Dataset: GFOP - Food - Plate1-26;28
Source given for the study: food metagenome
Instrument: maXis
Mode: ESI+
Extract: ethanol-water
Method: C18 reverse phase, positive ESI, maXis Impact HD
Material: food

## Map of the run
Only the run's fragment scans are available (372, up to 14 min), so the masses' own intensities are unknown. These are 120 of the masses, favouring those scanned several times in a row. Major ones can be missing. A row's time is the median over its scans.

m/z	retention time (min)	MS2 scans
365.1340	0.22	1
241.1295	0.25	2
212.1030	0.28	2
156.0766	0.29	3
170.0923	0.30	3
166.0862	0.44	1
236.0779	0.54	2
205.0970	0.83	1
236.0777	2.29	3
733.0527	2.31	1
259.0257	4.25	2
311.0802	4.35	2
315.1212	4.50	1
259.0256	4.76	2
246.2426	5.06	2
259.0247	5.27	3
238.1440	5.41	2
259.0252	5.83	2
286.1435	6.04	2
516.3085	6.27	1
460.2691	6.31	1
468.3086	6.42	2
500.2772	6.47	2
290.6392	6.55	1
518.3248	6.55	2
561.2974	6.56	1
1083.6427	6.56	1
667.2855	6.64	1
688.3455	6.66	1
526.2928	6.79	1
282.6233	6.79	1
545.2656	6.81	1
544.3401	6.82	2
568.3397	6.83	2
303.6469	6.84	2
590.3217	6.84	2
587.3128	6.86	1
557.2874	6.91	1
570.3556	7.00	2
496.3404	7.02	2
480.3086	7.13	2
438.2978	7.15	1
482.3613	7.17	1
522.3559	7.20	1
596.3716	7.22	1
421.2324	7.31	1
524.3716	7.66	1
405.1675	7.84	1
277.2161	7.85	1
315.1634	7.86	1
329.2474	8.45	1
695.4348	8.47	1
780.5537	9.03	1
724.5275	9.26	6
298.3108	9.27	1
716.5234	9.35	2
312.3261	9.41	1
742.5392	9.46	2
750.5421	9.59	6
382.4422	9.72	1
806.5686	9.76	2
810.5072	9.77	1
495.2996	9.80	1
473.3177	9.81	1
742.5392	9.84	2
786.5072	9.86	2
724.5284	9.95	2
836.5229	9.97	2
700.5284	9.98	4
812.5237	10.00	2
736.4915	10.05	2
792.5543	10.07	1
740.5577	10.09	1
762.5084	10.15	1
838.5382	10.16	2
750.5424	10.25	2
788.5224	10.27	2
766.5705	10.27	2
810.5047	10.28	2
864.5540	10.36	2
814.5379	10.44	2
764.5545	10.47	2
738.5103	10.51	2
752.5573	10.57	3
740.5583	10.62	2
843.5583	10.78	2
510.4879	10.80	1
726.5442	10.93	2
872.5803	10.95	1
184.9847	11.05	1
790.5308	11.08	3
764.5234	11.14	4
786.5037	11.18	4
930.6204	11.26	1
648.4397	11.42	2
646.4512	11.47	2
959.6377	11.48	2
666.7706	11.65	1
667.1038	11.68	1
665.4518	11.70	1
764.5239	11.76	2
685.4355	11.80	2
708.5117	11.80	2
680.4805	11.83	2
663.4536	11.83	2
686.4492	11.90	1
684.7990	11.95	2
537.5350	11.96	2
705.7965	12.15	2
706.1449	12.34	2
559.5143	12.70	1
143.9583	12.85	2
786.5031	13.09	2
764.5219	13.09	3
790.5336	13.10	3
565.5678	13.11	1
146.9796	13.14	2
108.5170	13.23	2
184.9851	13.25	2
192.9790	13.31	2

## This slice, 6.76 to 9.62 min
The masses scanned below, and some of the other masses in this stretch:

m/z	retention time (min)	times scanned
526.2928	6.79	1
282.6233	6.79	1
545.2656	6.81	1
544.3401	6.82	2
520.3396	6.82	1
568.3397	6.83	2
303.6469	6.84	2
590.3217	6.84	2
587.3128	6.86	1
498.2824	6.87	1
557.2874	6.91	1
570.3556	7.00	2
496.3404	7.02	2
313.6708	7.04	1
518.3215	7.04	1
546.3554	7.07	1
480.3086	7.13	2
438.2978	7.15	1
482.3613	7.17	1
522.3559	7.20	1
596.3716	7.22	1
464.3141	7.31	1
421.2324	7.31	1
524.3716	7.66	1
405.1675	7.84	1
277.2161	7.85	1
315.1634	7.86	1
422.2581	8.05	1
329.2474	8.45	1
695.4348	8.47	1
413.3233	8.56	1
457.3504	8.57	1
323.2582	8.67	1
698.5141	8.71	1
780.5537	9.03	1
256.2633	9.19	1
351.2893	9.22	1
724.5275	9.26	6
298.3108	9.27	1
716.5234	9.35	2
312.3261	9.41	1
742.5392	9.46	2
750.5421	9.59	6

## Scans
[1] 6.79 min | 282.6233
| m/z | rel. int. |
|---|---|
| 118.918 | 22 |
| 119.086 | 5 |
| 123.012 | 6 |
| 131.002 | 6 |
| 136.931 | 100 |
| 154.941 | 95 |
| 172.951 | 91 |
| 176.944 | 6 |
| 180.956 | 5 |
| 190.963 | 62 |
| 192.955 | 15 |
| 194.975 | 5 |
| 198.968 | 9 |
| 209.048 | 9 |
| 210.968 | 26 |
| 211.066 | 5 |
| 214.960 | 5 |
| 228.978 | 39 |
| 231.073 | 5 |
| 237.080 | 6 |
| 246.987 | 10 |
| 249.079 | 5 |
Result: Reads as inorganic or metal-containing ion. (p = 0.80)

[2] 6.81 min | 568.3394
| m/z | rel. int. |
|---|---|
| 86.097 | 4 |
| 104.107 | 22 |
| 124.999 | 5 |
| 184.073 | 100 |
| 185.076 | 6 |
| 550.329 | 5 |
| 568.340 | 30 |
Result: Lipid: LPC 22:6 (C30H50NO7P, [M+H]+).
Assigned peaks:
- 104.107: C5H14NO+
- 124.999: C2H6O4P+
- 184.073: C5H15NO4P+
- 550.329: C30H49NO6P+ (loss of H2O)
- 568.340: C30H51NO7P+ (precursor)

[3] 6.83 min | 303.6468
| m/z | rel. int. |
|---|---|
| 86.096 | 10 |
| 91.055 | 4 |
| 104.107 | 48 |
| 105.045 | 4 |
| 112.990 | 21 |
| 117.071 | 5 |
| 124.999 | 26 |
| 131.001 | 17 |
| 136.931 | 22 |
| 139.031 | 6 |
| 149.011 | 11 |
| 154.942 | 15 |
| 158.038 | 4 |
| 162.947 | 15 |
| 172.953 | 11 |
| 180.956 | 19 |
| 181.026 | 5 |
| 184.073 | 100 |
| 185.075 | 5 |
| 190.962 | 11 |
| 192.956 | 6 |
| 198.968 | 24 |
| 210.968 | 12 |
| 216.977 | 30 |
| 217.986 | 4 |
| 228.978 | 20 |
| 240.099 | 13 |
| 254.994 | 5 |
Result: Fragments with one fitting formula: 86.096 C5H12N+.

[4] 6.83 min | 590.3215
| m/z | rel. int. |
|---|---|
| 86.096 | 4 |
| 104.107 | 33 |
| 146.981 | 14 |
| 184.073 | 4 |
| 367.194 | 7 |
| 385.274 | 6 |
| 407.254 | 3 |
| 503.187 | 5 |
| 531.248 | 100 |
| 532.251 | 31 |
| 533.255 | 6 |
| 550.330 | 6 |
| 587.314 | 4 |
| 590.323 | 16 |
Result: Appears at about the same time as scan 2, and the two masses fit one molecule, C30H50NO7P, as [M+H]+ there and [M+Na]+ here. A weak lead: LPC 22:6, C30H50NO7P, [M+Na]+. (p = 0.62).
Assigned peaks:
- 104.107: C5H14NO+
- 146.981: C2H5NaO4P+
- 385.274: C25H37O3+
- 531.248: C27H41NaO7P+ (loss of C3H9N)
- 550.330: C30H49NO6P+ (loss of HNaO)

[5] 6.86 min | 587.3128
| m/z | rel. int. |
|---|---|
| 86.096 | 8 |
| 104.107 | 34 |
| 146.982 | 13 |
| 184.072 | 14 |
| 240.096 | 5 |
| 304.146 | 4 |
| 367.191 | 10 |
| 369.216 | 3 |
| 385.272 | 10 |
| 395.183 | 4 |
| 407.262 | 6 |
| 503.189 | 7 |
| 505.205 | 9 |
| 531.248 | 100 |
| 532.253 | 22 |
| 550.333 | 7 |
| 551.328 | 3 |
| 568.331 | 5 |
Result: Losses from the precursor: C4H8 to 531.248. Fragments with one fitting formula: 104.107 C5H14NO+, 86.096 C5H12N+.

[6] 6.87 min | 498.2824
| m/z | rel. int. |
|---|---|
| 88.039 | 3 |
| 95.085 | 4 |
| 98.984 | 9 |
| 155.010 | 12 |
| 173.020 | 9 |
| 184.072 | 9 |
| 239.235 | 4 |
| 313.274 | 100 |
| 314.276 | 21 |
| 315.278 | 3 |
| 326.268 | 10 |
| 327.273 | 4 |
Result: Likely the lipid LPS 16:0 (C22H44NO9P, [M+H]+). (p = 0.76).
Assigned peaks:
- 98.984: H4O4P+
- 155.010: C3H8O5P+
- 173.020: C3H10O6P+
- 184.072: C5H15NO4P+
- 313.274: C19H37O3+
- 326.268: C19H36NO3+

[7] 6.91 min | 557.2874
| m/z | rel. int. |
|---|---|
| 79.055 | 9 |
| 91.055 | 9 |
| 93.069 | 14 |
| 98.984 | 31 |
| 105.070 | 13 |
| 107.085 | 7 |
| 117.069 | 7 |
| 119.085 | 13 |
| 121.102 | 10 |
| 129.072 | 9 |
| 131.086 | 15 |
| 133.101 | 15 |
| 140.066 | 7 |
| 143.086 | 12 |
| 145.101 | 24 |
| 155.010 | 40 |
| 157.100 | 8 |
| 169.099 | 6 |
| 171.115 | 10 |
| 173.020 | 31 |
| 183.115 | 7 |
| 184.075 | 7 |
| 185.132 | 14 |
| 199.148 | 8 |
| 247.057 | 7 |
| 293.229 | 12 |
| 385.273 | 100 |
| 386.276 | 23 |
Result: A weak lead: LPG 22:6, C28H45O9P, [M+H]+. (p = 0.68).
Assigned peaks:
- 79.055: C6H7+
- 93.069: C7H9+
- 98.984: H4O4P+
- 105.070: C8H9+
- 107.085: C8H11+
- 117.069: C9H9+
- 119.085: C9H11+
- 121.102: C9H13+
- 131.086: C10H11+
- 133.101: C10H13+
- 143.086: C11H11+
- 145.101: C11H13+
- 155.010: C3H8O5P+
- 157.100: C12H13+
- 169.099: C6H18O3P+
- 185.132: C14H17+
- 199.148: C15H19+
- 247.057: C6H16O8P+
- 385.273: C25H37O3+

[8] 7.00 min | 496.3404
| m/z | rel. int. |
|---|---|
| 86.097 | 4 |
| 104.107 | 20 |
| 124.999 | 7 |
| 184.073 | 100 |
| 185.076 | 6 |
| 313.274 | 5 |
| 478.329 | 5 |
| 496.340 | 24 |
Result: LPC 16:0, C24H50NO7P, [M+H]+; lysophosphatidylcholine by its class-specific fragments.
Assigned peaks:
- 104.107: C5H14NO+
- 124.999: C2H6O4P+
- 184.073: C5H15NO4P+
- 313.274: C19H37O3+
- 478.329: C24H49NO6P+ (loss of H2O)
- 496.340: C24H51NO7P+ (precursor)

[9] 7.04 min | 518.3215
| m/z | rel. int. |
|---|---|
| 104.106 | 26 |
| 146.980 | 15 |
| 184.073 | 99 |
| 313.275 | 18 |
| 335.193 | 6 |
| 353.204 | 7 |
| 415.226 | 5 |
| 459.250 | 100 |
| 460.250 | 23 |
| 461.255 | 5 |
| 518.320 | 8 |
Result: Comes out with scan 8, and the two masses fit one molecule, C24H50NO7P, as [M+H]+ there and [M+Na]+ here. So this ion is probably C24H50NNaO7P+.

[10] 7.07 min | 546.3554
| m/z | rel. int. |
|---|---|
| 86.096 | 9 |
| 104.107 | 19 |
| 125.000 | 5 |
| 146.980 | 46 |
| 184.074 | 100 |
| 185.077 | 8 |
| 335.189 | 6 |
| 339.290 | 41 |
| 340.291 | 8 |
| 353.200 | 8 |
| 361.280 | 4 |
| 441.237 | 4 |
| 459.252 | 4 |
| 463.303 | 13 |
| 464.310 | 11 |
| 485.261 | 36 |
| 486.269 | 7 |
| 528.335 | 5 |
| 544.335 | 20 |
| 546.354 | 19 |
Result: Ion formula C28H53NO7P+; adduct and structure open.

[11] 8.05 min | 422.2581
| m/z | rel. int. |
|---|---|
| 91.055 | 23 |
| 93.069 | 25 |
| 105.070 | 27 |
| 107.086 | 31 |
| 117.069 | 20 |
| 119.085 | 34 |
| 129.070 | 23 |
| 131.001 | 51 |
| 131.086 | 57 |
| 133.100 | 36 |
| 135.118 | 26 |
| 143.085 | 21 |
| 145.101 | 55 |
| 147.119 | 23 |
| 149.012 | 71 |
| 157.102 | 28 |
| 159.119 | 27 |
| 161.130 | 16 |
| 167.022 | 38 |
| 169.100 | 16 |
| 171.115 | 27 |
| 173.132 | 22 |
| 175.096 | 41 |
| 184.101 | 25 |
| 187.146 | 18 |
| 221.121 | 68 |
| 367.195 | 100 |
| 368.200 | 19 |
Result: Fragments with one fitting formula: 173.132 C13H17+, 145.101 C11H13+, 143.085 C11H11+, 131.086 C10H11+, 129.070 C10H9+, 117.069 C9H9+, 107.086 C8H11+, 105.070 C8H9+.

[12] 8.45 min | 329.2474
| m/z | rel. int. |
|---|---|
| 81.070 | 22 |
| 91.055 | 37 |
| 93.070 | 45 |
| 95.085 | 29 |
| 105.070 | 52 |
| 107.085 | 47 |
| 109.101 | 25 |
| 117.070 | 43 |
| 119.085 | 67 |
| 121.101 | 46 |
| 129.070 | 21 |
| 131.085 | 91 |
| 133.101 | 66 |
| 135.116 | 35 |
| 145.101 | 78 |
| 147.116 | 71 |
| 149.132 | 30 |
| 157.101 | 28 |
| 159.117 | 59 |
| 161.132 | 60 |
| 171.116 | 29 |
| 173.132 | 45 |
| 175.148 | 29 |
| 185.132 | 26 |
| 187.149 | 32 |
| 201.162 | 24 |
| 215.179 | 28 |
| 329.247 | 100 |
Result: Lipid FA 22:6 (C22H32O2, [M+H]+), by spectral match. Double-bond position and branching are not determined.
Assigned peaks:
- 81.070: C6H9+
- 91.055: C7H7+
- 93.070: C7H9+
- 95.085: C7H11+
- 105.070: C8H9+
- 107.085: C8H11+
- 109.101: C8H13+
- 117.070: C9H9+
- 119.085: C9H11+
- 121.101: C9H13+
- 129.070: C10H9+
- 131.085: C10H11+
- 133.101: C10H13+
- 135.116: C10H15+
- 145.101: C11H13+
- 147.116: C11H15+
- 149.132: C11H17+
- 157.101: C12H13+
- 159.117: C12H15+
- 161.132: C12H17+
- 171.116: C13H15+
- 173.132: C13H17+
- 175.148: C13H19+
- 185.132: C14H17+
- 187.149: C14H19+
- 215.179: C16H23+
- 329.247: C22H33O2+ (precursor)

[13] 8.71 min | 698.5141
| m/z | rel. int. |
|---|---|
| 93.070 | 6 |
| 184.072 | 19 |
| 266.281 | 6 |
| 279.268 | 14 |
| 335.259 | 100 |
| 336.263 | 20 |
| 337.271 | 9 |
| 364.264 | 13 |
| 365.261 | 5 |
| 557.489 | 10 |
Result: Ion formula C39H73NO7P+; adduct and structure open. (p = 0.97). Class: Glycerophospholipids.
Assigned peaks:
- 93.070: C7H9+
- 279.268: C19H35O+
- 335.259: C21H35O3+
- 364.264: C25H34NO+

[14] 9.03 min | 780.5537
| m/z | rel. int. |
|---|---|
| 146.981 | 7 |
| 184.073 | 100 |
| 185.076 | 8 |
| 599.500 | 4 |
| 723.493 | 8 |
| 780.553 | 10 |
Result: C44H79NO8P+; most likely C44H78NO8P as [M+H]+. No structure assigned. (p = 0.97). Class: Glycerophospholipids.
Assigned peaks:
- 184.073: C5H15NO4P+
- 599.500: C39H67O4+
- 723.493: C41H72O8P+ (loss of C3H7N)
- 780.553: C44H79NO8P+ (precursor)

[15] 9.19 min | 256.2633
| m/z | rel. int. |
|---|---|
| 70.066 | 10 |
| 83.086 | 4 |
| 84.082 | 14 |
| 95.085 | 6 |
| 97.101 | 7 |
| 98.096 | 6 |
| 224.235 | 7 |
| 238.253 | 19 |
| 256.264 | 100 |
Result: C16H34NO+; most likely C16H33NO as [M+H]+. No structure assigned. (p = 0.96).
Assigned peaks:
- 70.066: C4H8N+
- 83.086: C6H11+
- 84.082: C5H10N+
- 95.085: C7H11+
- 97.101: C7H13+
- 98.096: C6H12N+
- 238.253: C16H32N+ (loss of H2O)
- 256.264: C16H34NO+ (precursor)

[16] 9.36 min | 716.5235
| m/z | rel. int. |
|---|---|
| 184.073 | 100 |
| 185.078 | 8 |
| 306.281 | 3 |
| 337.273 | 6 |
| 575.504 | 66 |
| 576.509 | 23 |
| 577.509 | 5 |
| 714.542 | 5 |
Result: Ion formula C39H75NO8P+; adduct and structure open. (p = 1.00).
Assigned peaks:
- 184.073: C5H15NO4P+
- 337.273: C21H37O3+
- 575.504: C37H67O4+

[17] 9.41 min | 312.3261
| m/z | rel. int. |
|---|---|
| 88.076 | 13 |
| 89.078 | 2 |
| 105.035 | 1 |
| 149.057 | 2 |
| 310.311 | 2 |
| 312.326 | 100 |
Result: Ion formula C20H42NO+; adduct and structure open. This scan alone may not settle the call. (p = 0.96).
Assigned peaks:
- 88.076: C4H10NO+
- 312.326: C20H42NO+ (precursor)

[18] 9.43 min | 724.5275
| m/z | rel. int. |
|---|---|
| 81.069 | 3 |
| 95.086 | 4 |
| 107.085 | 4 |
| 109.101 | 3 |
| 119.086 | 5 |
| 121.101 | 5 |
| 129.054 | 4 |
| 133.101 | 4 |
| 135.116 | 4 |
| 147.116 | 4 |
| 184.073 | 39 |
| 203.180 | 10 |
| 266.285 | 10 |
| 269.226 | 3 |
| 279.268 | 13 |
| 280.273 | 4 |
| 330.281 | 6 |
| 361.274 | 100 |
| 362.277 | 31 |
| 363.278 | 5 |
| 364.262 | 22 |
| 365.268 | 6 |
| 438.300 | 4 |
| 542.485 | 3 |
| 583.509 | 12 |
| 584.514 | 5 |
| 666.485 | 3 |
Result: Ion formula C41H75NO7P+; adduct and structure open. (p = 1.00).
Assigned peaks:
- 95.086: C7H11+
- 119.086: C9H11+
- 121.101: C9H13+
- 133.101: C10H13+
- 147.116: C11H15+
- 184.073: C5H15NO4P+
- 203.180: C15H23+
- 266.285: C18H36N+
- 279.268: C19H35O+
- 361.274: C23H37O3+
- 364.262: C25H34NO+
- 583.509: C39H67O3+

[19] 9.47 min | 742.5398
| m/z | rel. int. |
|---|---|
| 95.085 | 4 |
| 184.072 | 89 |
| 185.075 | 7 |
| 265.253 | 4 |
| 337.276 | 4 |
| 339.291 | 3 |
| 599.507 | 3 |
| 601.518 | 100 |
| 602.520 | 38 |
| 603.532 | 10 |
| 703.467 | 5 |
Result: Ion formula C41H77NO8P+; adduct and structure open. (p = 0.99).
Assigned peaks:
- 184.072: C5H15NO4P+
- 601.518: C39H69O4+
- 603.532: C39H71O4+

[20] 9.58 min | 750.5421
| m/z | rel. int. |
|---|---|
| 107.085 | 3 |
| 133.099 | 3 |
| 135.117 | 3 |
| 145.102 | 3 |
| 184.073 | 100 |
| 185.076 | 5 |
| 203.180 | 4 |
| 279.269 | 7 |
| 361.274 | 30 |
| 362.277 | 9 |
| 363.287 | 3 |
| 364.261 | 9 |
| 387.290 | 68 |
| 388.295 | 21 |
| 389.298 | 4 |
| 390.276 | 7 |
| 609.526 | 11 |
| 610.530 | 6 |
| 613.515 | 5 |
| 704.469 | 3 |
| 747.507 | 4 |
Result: Ion formula C43H77NO7P+; adduct and structure open. (p = 0.95). Class: Glycerophospholipids.
Assigned peaks:
- 184.073: C5H15NO4P+
- 361.274: C23H37O3+
- 364.261: C18H39NO4P+
- 387.290: C25H39O3+
- 390.276: C20H41NO4P+
- 609.526: C41H69O3+
- 610.530: C37H73NO3P+
- 613.515: C40H69O4+

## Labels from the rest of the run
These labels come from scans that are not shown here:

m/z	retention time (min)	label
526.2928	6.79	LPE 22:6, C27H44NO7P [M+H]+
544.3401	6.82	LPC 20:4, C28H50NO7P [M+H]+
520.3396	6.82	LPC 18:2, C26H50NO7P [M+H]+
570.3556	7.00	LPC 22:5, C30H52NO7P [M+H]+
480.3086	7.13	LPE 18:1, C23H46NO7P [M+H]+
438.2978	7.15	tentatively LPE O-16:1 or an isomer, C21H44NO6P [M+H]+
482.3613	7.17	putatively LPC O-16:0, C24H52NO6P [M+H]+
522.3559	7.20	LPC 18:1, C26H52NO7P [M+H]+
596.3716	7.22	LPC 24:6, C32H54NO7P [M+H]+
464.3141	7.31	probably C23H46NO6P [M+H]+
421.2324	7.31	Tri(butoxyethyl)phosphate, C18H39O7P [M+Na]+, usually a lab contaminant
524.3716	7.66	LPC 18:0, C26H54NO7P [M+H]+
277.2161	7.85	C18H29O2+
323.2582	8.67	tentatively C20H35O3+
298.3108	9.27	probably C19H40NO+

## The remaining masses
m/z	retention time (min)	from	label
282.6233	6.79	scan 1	probably an inorganic or metal-containing ion
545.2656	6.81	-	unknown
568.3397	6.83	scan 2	LPC 22:6, C30H50NO7P [M+H]+
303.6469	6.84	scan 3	unknown
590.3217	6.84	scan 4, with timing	probably [M+Na]+ of the molecule that gives 568.3397 (LPC 22:6)
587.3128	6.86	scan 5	unknown
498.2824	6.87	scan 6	likely LPS 16:0, C22H44NO9P [M+H]+
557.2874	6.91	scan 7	tentatively LPG 22:6, C28H45O9P [M+H]+
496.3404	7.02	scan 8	LPC 16:0, C24H50NO7P [M+H]+
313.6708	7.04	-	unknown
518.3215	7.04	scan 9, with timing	probably [M+Na]+ of the molecule that gives 496.3404 (LPC 16:0)
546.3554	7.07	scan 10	probably C28H53NO7P+
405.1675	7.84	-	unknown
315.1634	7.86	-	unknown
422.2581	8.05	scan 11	unknown
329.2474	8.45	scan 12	putatively FA 22:6, C22H32O2 [M+H]+
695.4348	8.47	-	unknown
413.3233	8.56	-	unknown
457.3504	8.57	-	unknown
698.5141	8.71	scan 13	C39H73NO7P+
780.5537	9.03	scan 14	probably C44H78NO8P [M+H]+
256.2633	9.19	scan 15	probably C16H33NO [M+H]+
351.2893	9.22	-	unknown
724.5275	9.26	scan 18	C41H75NO7P+
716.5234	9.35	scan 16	C39H75NO8P+
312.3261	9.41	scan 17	probably C20H42NO+
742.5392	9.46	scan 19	C41H77NO8P+
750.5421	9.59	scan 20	C43H77NO7P+

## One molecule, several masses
- At 6.83 min, 2 masses probably come from one molecule, LPC 22:6 (C30H50NO7P): 568.3397 [M+H]+ and 590.3217 [M+Na]+.
- At 7.02 min, 2 masses probably come from one molecule, LPC 16:0 (C24H50NO7P): 496.3404 [M+H]+ and 518.3215 [M+Na]+.